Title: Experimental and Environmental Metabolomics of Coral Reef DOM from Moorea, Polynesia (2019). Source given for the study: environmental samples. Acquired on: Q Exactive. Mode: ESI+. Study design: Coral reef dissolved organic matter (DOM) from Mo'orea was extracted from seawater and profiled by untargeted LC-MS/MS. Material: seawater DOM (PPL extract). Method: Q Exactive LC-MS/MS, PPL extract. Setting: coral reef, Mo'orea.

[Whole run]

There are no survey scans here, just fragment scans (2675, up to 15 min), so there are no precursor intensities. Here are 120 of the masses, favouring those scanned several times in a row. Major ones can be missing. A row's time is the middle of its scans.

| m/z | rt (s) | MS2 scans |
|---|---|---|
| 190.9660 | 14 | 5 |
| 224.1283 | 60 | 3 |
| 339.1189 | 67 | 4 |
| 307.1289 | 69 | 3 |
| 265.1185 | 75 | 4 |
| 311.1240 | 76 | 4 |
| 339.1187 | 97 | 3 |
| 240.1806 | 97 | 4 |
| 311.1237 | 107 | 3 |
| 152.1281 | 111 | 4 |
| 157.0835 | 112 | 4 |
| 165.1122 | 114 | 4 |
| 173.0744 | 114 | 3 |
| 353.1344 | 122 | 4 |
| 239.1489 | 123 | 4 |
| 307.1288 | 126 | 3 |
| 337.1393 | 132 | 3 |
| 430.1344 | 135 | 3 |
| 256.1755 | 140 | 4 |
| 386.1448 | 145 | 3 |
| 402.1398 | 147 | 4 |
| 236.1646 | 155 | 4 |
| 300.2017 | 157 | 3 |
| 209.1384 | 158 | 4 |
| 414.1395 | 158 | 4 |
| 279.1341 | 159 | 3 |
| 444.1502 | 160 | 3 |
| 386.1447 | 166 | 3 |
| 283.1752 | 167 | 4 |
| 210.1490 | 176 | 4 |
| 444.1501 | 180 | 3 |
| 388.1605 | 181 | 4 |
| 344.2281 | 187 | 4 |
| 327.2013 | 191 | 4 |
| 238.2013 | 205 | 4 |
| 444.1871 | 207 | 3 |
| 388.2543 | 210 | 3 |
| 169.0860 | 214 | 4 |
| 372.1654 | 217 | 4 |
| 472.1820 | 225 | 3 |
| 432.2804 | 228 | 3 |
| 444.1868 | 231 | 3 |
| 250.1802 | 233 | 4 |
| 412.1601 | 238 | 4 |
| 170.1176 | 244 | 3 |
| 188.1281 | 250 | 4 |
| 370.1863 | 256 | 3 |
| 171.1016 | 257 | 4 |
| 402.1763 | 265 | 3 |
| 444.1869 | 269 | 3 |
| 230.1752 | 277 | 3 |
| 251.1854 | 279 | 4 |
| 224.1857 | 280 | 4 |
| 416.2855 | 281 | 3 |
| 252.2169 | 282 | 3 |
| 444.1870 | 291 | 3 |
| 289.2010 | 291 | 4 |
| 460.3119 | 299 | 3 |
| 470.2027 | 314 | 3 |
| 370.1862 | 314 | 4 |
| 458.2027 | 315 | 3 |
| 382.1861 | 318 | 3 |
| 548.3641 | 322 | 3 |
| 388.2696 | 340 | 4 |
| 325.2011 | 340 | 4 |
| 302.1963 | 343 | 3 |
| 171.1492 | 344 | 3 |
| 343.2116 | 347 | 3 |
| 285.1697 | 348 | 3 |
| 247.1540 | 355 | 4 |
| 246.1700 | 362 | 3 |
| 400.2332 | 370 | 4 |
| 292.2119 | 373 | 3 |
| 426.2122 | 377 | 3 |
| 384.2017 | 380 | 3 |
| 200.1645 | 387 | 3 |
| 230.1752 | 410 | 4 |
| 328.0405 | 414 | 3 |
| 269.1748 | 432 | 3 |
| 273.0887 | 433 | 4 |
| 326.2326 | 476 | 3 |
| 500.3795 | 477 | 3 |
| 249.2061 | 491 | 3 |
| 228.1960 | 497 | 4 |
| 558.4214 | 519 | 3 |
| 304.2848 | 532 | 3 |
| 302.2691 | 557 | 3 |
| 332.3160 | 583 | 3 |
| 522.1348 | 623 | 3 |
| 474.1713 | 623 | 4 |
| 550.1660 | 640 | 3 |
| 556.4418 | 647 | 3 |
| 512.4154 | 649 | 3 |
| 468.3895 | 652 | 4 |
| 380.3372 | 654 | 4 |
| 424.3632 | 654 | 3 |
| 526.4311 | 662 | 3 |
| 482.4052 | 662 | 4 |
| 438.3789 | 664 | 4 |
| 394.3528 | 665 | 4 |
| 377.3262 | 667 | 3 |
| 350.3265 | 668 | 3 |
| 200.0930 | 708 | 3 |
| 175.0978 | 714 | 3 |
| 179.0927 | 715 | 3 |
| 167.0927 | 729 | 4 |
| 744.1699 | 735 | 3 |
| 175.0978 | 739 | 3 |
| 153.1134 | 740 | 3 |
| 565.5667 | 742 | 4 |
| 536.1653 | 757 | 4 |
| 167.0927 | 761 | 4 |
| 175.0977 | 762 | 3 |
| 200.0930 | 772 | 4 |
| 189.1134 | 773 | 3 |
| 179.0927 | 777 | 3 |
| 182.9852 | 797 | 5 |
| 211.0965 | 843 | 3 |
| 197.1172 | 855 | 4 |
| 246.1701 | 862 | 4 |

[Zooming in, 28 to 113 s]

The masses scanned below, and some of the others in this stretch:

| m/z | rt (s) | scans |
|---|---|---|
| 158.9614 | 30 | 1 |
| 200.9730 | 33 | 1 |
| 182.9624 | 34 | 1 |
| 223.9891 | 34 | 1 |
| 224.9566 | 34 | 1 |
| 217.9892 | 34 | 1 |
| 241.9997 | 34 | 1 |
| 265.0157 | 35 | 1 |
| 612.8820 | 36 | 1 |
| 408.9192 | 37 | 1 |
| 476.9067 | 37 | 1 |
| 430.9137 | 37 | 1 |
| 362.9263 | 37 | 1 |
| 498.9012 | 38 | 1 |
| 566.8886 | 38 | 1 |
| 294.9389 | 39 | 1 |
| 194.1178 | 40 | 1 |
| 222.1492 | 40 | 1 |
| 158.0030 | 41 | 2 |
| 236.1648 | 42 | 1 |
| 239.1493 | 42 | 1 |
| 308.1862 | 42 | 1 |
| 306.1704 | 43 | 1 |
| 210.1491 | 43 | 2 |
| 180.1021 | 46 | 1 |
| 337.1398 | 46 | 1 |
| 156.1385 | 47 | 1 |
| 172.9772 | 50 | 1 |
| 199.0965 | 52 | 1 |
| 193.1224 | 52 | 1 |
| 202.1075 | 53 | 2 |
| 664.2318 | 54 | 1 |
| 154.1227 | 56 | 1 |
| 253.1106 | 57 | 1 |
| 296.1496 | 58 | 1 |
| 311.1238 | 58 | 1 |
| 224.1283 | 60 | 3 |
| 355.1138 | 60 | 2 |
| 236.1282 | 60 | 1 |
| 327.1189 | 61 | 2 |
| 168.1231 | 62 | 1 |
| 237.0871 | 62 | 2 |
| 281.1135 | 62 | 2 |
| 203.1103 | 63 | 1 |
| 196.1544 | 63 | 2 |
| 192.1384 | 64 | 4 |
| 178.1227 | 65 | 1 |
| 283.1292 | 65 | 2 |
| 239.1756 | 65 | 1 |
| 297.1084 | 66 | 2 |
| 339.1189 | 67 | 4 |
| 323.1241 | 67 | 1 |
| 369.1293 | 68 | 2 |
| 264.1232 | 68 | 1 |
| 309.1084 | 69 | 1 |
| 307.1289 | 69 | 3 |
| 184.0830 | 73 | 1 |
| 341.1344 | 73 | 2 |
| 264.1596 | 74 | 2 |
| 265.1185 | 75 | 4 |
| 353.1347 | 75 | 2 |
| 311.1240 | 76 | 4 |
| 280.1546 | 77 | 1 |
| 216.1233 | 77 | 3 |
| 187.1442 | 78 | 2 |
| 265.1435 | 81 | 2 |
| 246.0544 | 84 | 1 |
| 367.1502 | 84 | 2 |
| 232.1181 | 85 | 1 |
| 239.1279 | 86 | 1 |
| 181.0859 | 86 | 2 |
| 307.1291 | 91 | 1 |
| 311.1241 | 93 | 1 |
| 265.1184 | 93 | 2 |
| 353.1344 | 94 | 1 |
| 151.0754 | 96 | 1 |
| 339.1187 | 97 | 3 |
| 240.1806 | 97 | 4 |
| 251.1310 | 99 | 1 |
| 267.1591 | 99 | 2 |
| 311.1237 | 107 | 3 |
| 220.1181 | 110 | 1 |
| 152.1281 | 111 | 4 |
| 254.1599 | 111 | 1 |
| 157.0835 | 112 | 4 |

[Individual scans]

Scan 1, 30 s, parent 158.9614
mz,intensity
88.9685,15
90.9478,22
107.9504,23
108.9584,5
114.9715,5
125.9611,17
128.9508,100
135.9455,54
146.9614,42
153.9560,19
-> Likely salt cluster ion. Confidence 0.80.

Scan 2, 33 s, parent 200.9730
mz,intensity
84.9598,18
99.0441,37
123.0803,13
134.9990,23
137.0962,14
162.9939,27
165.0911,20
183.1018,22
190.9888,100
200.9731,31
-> Reads as calcium adduct ion (CaC8H3NO3+). A better scan would help confirm this. Confidence 0.91.

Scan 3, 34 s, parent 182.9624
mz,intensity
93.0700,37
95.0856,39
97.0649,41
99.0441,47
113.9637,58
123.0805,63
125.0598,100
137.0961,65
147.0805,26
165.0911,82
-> Likely inorganic or metal-containing ion. A better scan would help confirm this. Confidence 0.78.

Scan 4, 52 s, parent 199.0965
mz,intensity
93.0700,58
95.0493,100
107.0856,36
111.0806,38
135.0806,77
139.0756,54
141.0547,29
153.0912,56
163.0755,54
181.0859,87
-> Level 3: related to the [M+H]+ ion of Hydroxyphenyllactic acid, O=C(O)C(O)Cc1ccc(O)cc1, with +CH4 (+16.0313 Da). Ion C10H15O4+, neutral C10H14O4. The link is tentative.
Annotated peaks: 93.0700 = C7H9+ | 95.0493 = C6H7O+ | 107.0856 = C8H11+ | 111.0806 = C7H11O+ | 135.0806 = C9H11O+ | 139.0756 = C8H11O2+ | 153.0912 = C9H13O2+ | 163.0755 = C10H11O2+ | 181.0859 = C10H13O3+

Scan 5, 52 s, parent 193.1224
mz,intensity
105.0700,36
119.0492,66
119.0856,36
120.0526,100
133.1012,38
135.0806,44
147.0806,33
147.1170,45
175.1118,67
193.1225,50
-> Composition C12H17O2+; not identified further. Confidence 1.00.
Annotated peaks: 105.0700 = C8H9+ | 119.0492 = C8H7O+ | 119.0856 = C9H11+ | 133.1012 = C10H13+ | 135.0806 = C9H11O+ | 147.0806 = C10H11O+ | 147.1170 = C11H15+ | 175.1118 = C12H15O+ | 193.1225 = C12H17O2+ precursor

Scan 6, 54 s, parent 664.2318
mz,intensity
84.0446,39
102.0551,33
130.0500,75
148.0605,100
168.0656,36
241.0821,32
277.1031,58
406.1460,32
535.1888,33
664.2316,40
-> Ion C25H38N5O16+, likely [M+H]+ of C25H37N5O16; structure open. Confidence 0.99. Likely class: Carboxylic acids and derivatives.
Structure candidates for C25H37N5O16 [M+H]+, most likely first: gamma-Glu-gamma-Glu-gamma-Glu-gamma-Glu-Glu, NC(CCC(=O)NC(CCC(=O)NC(CCC(=O)NC(CCC(=O)NC(CCC(=O)O)C(=O)O)C(=O)O)C(=O)O)C(=O)O)C(=O)O (0.23) | NC(CCC(=O)NC(CCC(=O)O)C(=O)NC(CCC(=O)NC(CCC(=O)NC(CCC(=O)O)C(=O)O)C(=O)O)C(=O)O)C(=O)O (0.06) | NC(CCC(=O)NC(CCC(=O)NC(CCC(=O)O)C(=O)NC(CCC(=O)NC(CCC(=O)O)C(=O)O)C(=O)O)C(=O)O)C(=O)O (0.04) | NC(CCC(=O)NC(CCC(=O)NC(CCC(=O)O)C(=O)NC(CCC(=O)O)C(=O)NC(CCC(=O)O)C(=O)O)C(=O)O)C(=O)O (0.04) | none of these (0.63)
Annotated peaks: 84.0446 = C4H6NO+ | 102.0551 = C4H8NO2+ | 130.0500 = C5H8NO3+ | 148.0605 = C5H10NO4+ | 168.0656 = C8H10NO3+ | 241.0821 = C10H13N2O5+ | 277.1031 = C10H17N2O7+ | 406.1460 = C15H24N3O10+ | 535.1888 = C20H31N4O13+ | 664.2316 = C25H38N5O16+ precursor

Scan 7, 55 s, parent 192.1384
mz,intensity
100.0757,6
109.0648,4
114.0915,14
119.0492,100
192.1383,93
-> [M+H]+ of C12H17NO; a weak lead is DEET, CCN(CC)C(=O)c1cccc(C)c1 or something close to it. Confidence 0.60. Likely class: Benzene and substituted derivatives.
Structure candidates for C12H17NO [M+H]+, most likely first: DEET, CCN(CC)C(=O)c1cccc(C)c1 (0.35) | N,N-diethyl-4-methylbenzamide, CCN(CC)C(=O)c1ccc(C)cc1 (0.04) | none of these (0.61)
Annotated peaks: 100.0757 = C5H10NO+ | 114.0915 = C6H12NO+ | 119.0492 = C8H7O+ | 192.1383 = C12H18NO+ precursor

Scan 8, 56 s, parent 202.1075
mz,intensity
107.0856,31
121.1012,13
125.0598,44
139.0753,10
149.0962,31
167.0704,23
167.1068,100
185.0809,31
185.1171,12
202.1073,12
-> Ion formula probably C9H16NO4+.

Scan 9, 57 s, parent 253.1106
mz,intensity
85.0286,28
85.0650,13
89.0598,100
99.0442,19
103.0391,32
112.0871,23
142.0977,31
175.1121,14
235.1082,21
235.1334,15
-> Low-mass fragments fit 142.0977 C6H12N3O+, 112.0871 C5H10N3+, 103.0391 C4H7O3+, 89.0598 C4H9O2+, 85.0650 C5H9O+. Commonly read as 89.0598 (polyethylene glycol unit), though other structures fit. No formula scored well. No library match.

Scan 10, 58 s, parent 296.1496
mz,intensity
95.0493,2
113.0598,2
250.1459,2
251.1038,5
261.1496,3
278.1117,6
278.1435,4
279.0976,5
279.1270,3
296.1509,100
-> Ion formula probably C15H22NO5+.

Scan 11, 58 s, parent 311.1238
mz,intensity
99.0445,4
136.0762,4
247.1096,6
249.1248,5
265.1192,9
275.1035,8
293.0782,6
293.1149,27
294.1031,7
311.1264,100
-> Neutral losses: 2 H2O to 275.1035, CH2O2 to 265.1192. Low-mass fragments fit 136.0762 C8H10NO+, 99.0445 C5H7O2+. No formula scored well. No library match.

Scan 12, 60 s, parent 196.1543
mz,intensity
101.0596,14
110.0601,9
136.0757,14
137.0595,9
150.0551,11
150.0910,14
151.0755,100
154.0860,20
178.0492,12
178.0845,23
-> Ion formula probably C8H22NO4+. A better scan would help confirm this.

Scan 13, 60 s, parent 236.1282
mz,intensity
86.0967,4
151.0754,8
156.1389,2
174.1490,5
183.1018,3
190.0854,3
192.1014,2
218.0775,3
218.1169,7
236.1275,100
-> Ion C13H18NO3+, likely [M+H]+ of C13H17NO3; structure open. Confidence 0.79.
Annotated peaks: 86.0967 = C5H12N+ | 151.0754 = C9H11O2+ | 183.1018 = C10H15O3+ | 192.1014 = C11H14NO2+ | 218.1169 = C13H16NO2+ | 236.1275 = C13H18NO3+ precursor

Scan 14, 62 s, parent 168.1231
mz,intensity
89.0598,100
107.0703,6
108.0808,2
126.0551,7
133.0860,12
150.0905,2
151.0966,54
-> [M+NH4]+ of C6H14O4, probably Triethylene glycol, OCCOCCOCCO. Confidence 0.81. Likely class: Organooxygen compounds.
Structure candidates for C6H14O4 [M+NH4]+, most likely first: Triethylene glycol, OCCOCCOCCO (0.81) | none of these (0.19)
Annotated peaks: 89.0598 = C4H9O2+ (*CCOCCO) | 107.0703 = C4H11O3+ (*OCCOCCO) | 133.0860 = C6H13O3+ | 151.0966 = C6H15O4+

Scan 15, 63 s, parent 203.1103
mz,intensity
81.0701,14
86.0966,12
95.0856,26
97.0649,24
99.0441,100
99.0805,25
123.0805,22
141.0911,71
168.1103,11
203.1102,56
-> Low-mass fragments fit 141.0911 C8H13O2+, 99.0805 C6H11O+, 99.0441 C5H7O2+, 97.0649 C6H9O+, 95.0856 C7H11+, 81.0701 C6H9+. No formula scored well. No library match.

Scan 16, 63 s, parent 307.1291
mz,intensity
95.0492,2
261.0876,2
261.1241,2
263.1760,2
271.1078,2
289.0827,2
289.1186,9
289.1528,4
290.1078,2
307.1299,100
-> Ion C15H19N2O5+, likely [M+H]+ of C15H18N2O5; structure open. Confidence 0.71.
Annotated peaks: 95.0492 = C6H7O+ | 261.0876 = C13H13N2O4+ | 261.1241 = C14H17N2O3+ | 271.1078 = C15H15N2O3+ | 289.1186 = C15H17N2O4+ | 307.1299 = C15H19N2O5+ precursor

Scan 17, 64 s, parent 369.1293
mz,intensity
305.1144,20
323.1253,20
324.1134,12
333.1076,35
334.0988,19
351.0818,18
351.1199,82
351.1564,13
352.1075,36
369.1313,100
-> Composition C16H21N2O8+; not identified further. A better scan would help confirm this.

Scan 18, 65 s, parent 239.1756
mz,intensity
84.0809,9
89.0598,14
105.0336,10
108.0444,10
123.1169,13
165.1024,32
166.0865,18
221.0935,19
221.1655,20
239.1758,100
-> Ion formula probably C13H23N2O2+. Confidence 0.88.
Annotated peaks: 84.0809 = C5H10N+ | 105.0336 = C7H5O+ | 108.0444 = C6H6NO+ | 123.1169 = C9H15+ | 165.1024 = C9H13N2O+ | 166.0865 = C9H12NO2+ | 221.1655 = C13H21N2O+ | 239.1758 = C13H23N2O2+ precursor

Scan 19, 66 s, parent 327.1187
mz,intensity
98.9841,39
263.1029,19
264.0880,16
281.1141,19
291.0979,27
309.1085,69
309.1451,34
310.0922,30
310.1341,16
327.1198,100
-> Composition C14H19N2O7+; not identified further. Confidence 0.92.
Annotated peaks: 263.1029 = C13H15N2O4+ | 281.1141 = C13H17N2O5+ | 291.0979 = C14H15N2O5+ | 309.1085 = C14H17N2O6+ | 310.0922 = C14H16NO7+ | 327.1198 = C14H19N2O7+ precursor

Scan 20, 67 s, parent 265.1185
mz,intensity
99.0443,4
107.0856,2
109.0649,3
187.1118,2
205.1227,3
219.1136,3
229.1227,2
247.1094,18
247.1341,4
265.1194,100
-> Composition C13H17N2O4+; not identified further.

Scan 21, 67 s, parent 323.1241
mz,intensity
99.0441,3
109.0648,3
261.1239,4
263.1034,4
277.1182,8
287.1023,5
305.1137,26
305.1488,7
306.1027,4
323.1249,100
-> Composition C15H19N2O6+; not identified further. A better scan would help confirm this. Confidence 0.96.
Annotated peaks: 99.0441 = C5H7O2+ | 109.0648 = C7H9O+ | 261.1239 = C14H17N2O3+ | 263.1034 = C13H15N2O4+ | 277.1182 = C14H17N2O4+ | 287.1023 = C15H15N2O4+ | 305.1137 = C15H17N2O5+ | 323.1249 = C15H19N2O6+ precursor

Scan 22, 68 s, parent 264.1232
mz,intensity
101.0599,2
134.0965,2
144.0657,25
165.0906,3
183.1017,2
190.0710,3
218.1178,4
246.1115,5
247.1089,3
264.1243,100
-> Composition C14H18NO4+; not identified further. Confidence 1.00.
Annotated peaks: 101.0599 = C5H9O2+ | 134.0965 = C9H12N+ | 144.0657 = C6H10NO3+ | 165.0906 = C10H13O2+ | 183.1017 = C10H15O3+ | 218.1178 = C13H16NO2+ | 264.1243 = C14H18NO4+ precursor

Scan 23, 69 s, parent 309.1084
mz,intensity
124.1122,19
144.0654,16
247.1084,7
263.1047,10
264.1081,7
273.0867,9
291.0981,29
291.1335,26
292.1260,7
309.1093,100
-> Composition C14H17N2O6+; not identified further. Confidence 0.99.
Annotated peaks: 124.1122 = C8H14N+ | 144.0654 = C6H10NO3+ | 247.1084 = C13H15N2O3+ | 273.0867 = C14H13N2O4+ | 291.0981 = C14H15N2O5+ | 309.1093 = C14H17N2O6+ precursor

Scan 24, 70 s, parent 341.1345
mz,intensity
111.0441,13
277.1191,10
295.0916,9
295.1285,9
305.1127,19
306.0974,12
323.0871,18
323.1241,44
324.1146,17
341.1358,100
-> Composition C15H21N2O7+; not identified further. Confidence 0.99.
Annotated peaks: 111.0441 = C6H7O2+ | 277.1191 = C14H17N2O4+ | 295.0916 = C13H15N2O6+ | 295.1285 = C14H19N2O5+ | 305.1127 = C15H17N2O5+ | 306.0974 = C15H16NO6+ | 323.1241 = C15H19N2O6+ | 341.1358 = C15H21N2O7+ precursor

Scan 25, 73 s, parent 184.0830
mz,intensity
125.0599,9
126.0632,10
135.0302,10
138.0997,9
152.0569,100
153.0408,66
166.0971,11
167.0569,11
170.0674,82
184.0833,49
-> Ion C6H10N5O2+, likely [M+H]+ of C6H9N5O2; structure open. Confidence 0.98.
Annotated peaks: 135.0302 = C5H3N4O+ | 152.0569 = C5H6N5O+ | 153.0408 = C5H5N4O2+ | 167.0569 = C6H7N4O2+ | 170.0674 = C5H8N5O2+ | 184.0833 = C6H10N5O2+ precursor

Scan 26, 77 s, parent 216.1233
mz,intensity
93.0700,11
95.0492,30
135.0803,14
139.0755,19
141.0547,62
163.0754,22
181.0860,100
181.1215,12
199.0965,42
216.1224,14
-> Ion C10H18NO4+, likely [M+NH4]+ of C10H14O4; structure open. Confidence 0.98.
Annotated peaks: 93.0700 = C7H9+ | 95.0492 = C6H7O+ | 135.0803 = C9H11O+ | 139.0755 = C8H11O2+ | 141.0547 = C7H9O3+ | 163.0754 = C10H11O2+ | 181.0860 = C10H13O3+ | 199.0965 = C10H15O4+ | 216.1224 = C10H18NO4+ precursor

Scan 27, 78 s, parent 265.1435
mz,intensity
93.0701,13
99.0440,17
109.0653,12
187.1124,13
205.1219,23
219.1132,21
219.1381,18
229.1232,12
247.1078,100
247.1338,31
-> Composition C15H21O4+; not identified further. Confidence 1.00.
Annotated peaks: 93.0701 = C7H9+ | 99.0440 = C5H7O2+ | 109.0653 = C7H9O+ | 187.1124 = C13H15O+ | 205.1219 = C13H17O2+ | 219.1381 = C14H19O2+ | 229.1232 = C15H17O2+ | 247.1338 = C15H19O3+

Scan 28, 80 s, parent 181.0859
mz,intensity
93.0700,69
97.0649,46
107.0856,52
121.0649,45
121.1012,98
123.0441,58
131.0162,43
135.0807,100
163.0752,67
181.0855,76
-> Composition C10H13O3+; not identified further. Confidence 1.00.
Annotated peaks: 93.0700 = C7H9+ | 97.0649 = C6H9O+ | 107.0856 = C8H11+ | 121.0649 = C8H9O+ | 123.0441 = C7H7O2+ | 135.0807 = C9H11O+ | 163.0752 = C10H11O2+ | 181.0855 = C10H13O3+ precursor

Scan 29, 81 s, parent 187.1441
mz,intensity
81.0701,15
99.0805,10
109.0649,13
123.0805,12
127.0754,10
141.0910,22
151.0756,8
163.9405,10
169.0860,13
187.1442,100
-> Ion formula probably C9H19N2O2+. Another ion of the same compound would help confirm this. Confidence 0.87.
Annotated peaks: 81.0701 = C6H9+ | 99.0805 = C6H11O+ | 109.0649 = C7H9O+ | 123.0805 = C8H11O+ | 127.0754 = C7H11O2+ | 141.0910 = C8H13O2+ | 187.1442 = C9H19N2O2+ precursor

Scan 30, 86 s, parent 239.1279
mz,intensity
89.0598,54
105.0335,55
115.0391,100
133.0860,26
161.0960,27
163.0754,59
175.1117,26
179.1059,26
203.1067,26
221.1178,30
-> Ion C13H19O4+, likely [M+H]+ of C13H18O4; structure open. Confidence 0.95.
Annotated peaks: 89.0598 = C4H9O2+ | 105.0335 = C7H5O+ | 115.0391 = C5H7O3+ | 133.0860 = C6H13O3+ | 161.0960 = C11H13O+ | 163.0754 = C10H11O2+ | 175.1117 = C12H15O+ | 179.1059 = C11H15O2+ | 203.1067 = C13H15O2+ | 221.1178 = C13H17O3+

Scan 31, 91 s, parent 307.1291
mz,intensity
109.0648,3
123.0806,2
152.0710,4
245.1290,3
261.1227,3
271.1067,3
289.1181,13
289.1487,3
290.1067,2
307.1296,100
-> Ion formula probably C15H19N2O5+. May be an in-source fragment. Confidence 0.83.
Annotated peaks: 109.0648 = C7H9O+ | 123.0806 = C8H11O+ | 152.0710 = C8H10NO2+ | 245.1290 = C14H17N2O2+ | 261.1227 = C14H17N2O3+ | 289.1181 = C15H17N2O4+ | 307.1296 = C15H19N2O5+ precursor

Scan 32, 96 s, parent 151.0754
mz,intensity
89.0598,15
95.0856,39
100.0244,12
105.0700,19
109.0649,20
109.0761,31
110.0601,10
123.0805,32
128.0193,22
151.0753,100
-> Composition C9H11O2+; not identified further. Confidence 1.00.
Annotated peaks: 95.0856 = C7H11+ | 105.0700 = C8H9+ | 109.0649 = C7H9O+ | 123.0805 = C8H11O+ | 151.0753 = C9H11O2+ precursor

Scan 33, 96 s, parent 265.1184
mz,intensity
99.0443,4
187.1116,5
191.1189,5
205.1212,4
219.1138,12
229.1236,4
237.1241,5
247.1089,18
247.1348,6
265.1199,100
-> Composition C13H17N2O4+; not identified further. Confidence 0.95.
Annotated peaks: 99.0443 = C5H7O2+ | 191.1189 = C11H15N2O+ | 219.1138 = C12H15N2O2+ | 237.1241 = C12H17N2O3+ | 247.1089 = C13H15N2O3+ | 265.1199 = C13H17N2O4+ precursor

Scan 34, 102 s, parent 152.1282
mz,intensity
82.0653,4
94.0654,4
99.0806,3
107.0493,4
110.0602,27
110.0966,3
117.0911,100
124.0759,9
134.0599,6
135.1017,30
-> Ion C6H18NO3+, likely [M+NH4]+ of C6H14O3; structure open. Confidence 0.99.
Structure candidates for C6H14O3 [M+NH4]+, most likely first: Trimethylolpropane, CCC(CO)(CO)CO (0.25) | 1,1'-oxydi-2-propanol, CC(O)COCC(C)O (0.13) | 3-(3-hydroxypropoxy)propan-1-ol, OCCCOCCCO (0.03) | none of these (0.59)
Annotated peaks: 117.0911 = C6H13O2+ | 135.1017 = C6H15O3+

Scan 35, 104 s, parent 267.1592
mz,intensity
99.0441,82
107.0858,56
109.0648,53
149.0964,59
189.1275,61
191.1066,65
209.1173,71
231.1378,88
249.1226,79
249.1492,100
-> Composition C15H23O4+; not identified further. Confidence 0.99.
Annotated peaks: 99.0441 = C5H7O2+ | 107.0858 = C8H11+ | 109.0648 = C7H9O+ | 149.0964 = C10H13O+ | 189.1275 = C13H17O+ | 191.1066 = C12H15O2+ | 209.1173 = C12H17O3+ | 231.1378 = C15H19O2+ | 249.1492 = C15H21O3+

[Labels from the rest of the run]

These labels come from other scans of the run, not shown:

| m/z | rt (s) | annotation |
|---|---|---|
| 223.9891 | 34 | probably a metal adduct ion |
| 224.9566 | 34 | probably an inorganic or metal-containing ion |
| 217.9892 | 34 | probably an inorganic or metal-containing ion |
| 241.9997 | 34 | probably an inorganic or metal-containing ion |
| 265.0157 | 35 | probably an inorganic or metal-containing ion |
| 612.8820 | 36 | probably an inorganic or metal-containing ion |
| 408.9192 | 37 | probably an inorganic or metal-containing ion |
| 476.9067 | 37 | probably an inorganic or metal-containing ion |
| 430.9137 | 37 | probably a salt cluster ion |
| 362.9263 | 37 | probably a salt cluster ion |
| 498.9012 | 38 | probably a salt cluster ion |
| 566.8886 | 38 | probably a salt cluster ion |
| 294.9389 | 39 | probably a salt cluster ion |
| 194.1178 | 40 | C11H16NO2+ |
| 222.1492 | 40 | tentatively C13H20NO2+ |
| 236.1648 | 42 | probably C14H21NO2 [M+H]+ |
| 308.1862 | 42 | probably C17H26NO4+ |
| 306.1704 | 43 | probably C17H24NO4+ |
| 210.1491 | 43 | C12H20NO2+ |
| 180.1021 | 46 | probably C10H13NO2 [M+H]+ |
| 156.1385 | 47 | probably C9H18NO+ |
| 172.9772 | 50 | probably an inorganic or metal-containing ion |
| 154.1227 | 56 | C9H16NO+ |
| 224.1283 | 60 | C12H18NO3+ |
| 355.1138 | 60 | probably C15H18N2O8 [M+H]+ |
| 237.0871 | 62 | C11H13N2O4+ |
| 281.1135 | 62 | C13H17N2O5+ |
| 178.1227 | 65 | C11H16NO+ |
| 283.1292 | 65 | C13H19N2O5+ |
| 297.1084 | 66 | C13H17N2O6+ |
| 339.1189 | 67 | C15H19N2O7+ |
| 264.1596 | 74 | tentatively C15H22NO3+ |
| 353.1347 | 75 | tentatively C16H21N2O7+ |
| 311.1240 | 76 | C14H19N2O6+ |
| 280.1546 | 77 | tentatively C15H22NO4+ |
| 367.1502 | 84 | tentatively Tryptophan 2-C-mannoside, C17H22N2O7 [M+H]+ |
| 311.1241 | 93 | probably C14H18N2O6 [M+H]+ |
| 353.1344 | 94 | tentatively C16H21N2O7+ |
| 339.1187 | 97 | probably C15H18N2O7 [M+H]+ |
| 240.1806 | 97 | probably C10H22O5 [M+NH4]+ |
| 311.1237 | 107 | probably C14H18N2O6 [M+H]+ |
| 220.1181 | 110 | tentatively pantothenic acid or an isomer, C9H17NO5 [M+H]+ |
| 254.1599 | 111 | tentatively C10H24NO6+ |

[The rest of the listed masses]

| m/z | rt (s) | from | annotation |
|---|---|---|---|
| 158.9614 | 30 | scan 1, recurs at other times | probably a salt cluster ion (perhaps background, or a peak's tail) |
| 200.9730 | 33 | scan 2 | probably a calcium adduct ion |
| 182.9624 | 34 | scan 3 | probably an inorganic or metal-containing ion |
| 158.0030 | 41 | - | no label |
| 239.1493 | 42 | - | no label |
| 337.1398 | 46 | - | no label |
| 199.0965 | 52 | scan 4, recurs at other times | probably C10H14O4 [M+H]+ (perhaps background, or a peak's tail) |
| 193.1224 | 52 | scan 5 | C12H17O2+ |
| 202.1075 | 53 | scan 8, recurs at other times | tentatively C9H16NO4+ (perhaps background, or a peak's tail) |
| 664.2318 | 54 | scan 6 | probably C25H37N5O16 [M+H]+ |
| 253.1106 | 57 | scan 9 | no label |
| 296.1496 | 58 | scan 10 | tentatively C15H22NO5+ |
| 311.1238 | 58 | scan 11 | no label |
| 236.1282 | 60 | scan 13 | probably C13H17NO3 [M+H]+ |
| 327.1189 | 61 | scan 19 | C14H19N2O7+ |
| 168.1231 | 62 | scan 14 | likely Triethylene glycol, C6H14O4 [M+NH4]+, usually a lab contaminant |
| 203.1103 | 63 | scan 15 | no label |
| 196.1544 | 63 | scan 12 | tentatively C8H22NO4+ |
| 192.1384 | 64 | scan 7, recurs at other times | tentatively DEET or an isomer, C12H17NO [M+H]+ (perhaps background, or a peak's tail) |
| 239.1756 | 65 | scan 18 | tentatively C13H23N2O2+ |
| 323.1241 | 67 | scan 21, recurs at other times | probably C15H19N2O6+ (perhaps background, or a peak's tail) |
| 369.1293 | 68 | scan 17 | probably C16H21N2O8+ |
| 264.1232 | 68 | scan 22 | C14H18NO4+ |
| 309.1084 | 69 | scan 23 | C14H17N2O6+ |
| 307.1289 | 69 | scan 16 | probably C15H18N2O5 [M+H]+ |
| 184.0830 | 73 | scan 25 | probably C6H9N5O2 [M+H]+ |
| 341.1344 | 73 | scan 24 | C15H21N2O7+ |
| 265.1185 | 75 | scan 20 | probably C13H17N2O4+ |
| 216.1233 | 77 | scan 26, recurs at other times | probably C10H14O4 [M+NH4]+ (perhaps background, or a peak's tail) |
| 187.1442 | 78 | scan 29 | tentatively C9H19N2O2+ |
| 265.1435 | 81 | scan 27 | C15H21O4+ |
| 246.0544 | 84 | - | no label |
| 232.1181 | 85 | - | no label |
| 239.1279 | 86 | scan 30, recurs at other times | probably C13H18O4 [M+H]+ (perhaps background, or a peak's tail) |
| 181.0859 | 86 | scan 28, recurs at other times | C10H13O3+ (perhaps background, or a peak's tail) |
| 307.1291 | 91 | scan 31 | tentatively C15H19N2O5+ |
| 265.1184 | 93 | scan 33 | C13H17N2O4+ |
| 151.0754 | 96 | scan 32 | C9H11O2+ |
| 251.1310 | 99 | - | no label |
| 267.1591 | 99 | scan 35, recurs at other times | C15H23O4+ (perhaps background, or a peak's tail) |
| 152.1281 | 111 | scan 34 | probably C6H14O3 [M+NH4]+ |
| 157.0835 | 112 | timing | probably [M+Na]+ of the molecule that gives 152.1281 (C6H14O3) |

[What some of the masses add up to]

- At 111 s, 2 masses probably come from one molecule, C6H14O3: 152.1281 [M+NH4]+ and 157.0835 [M+Na]+.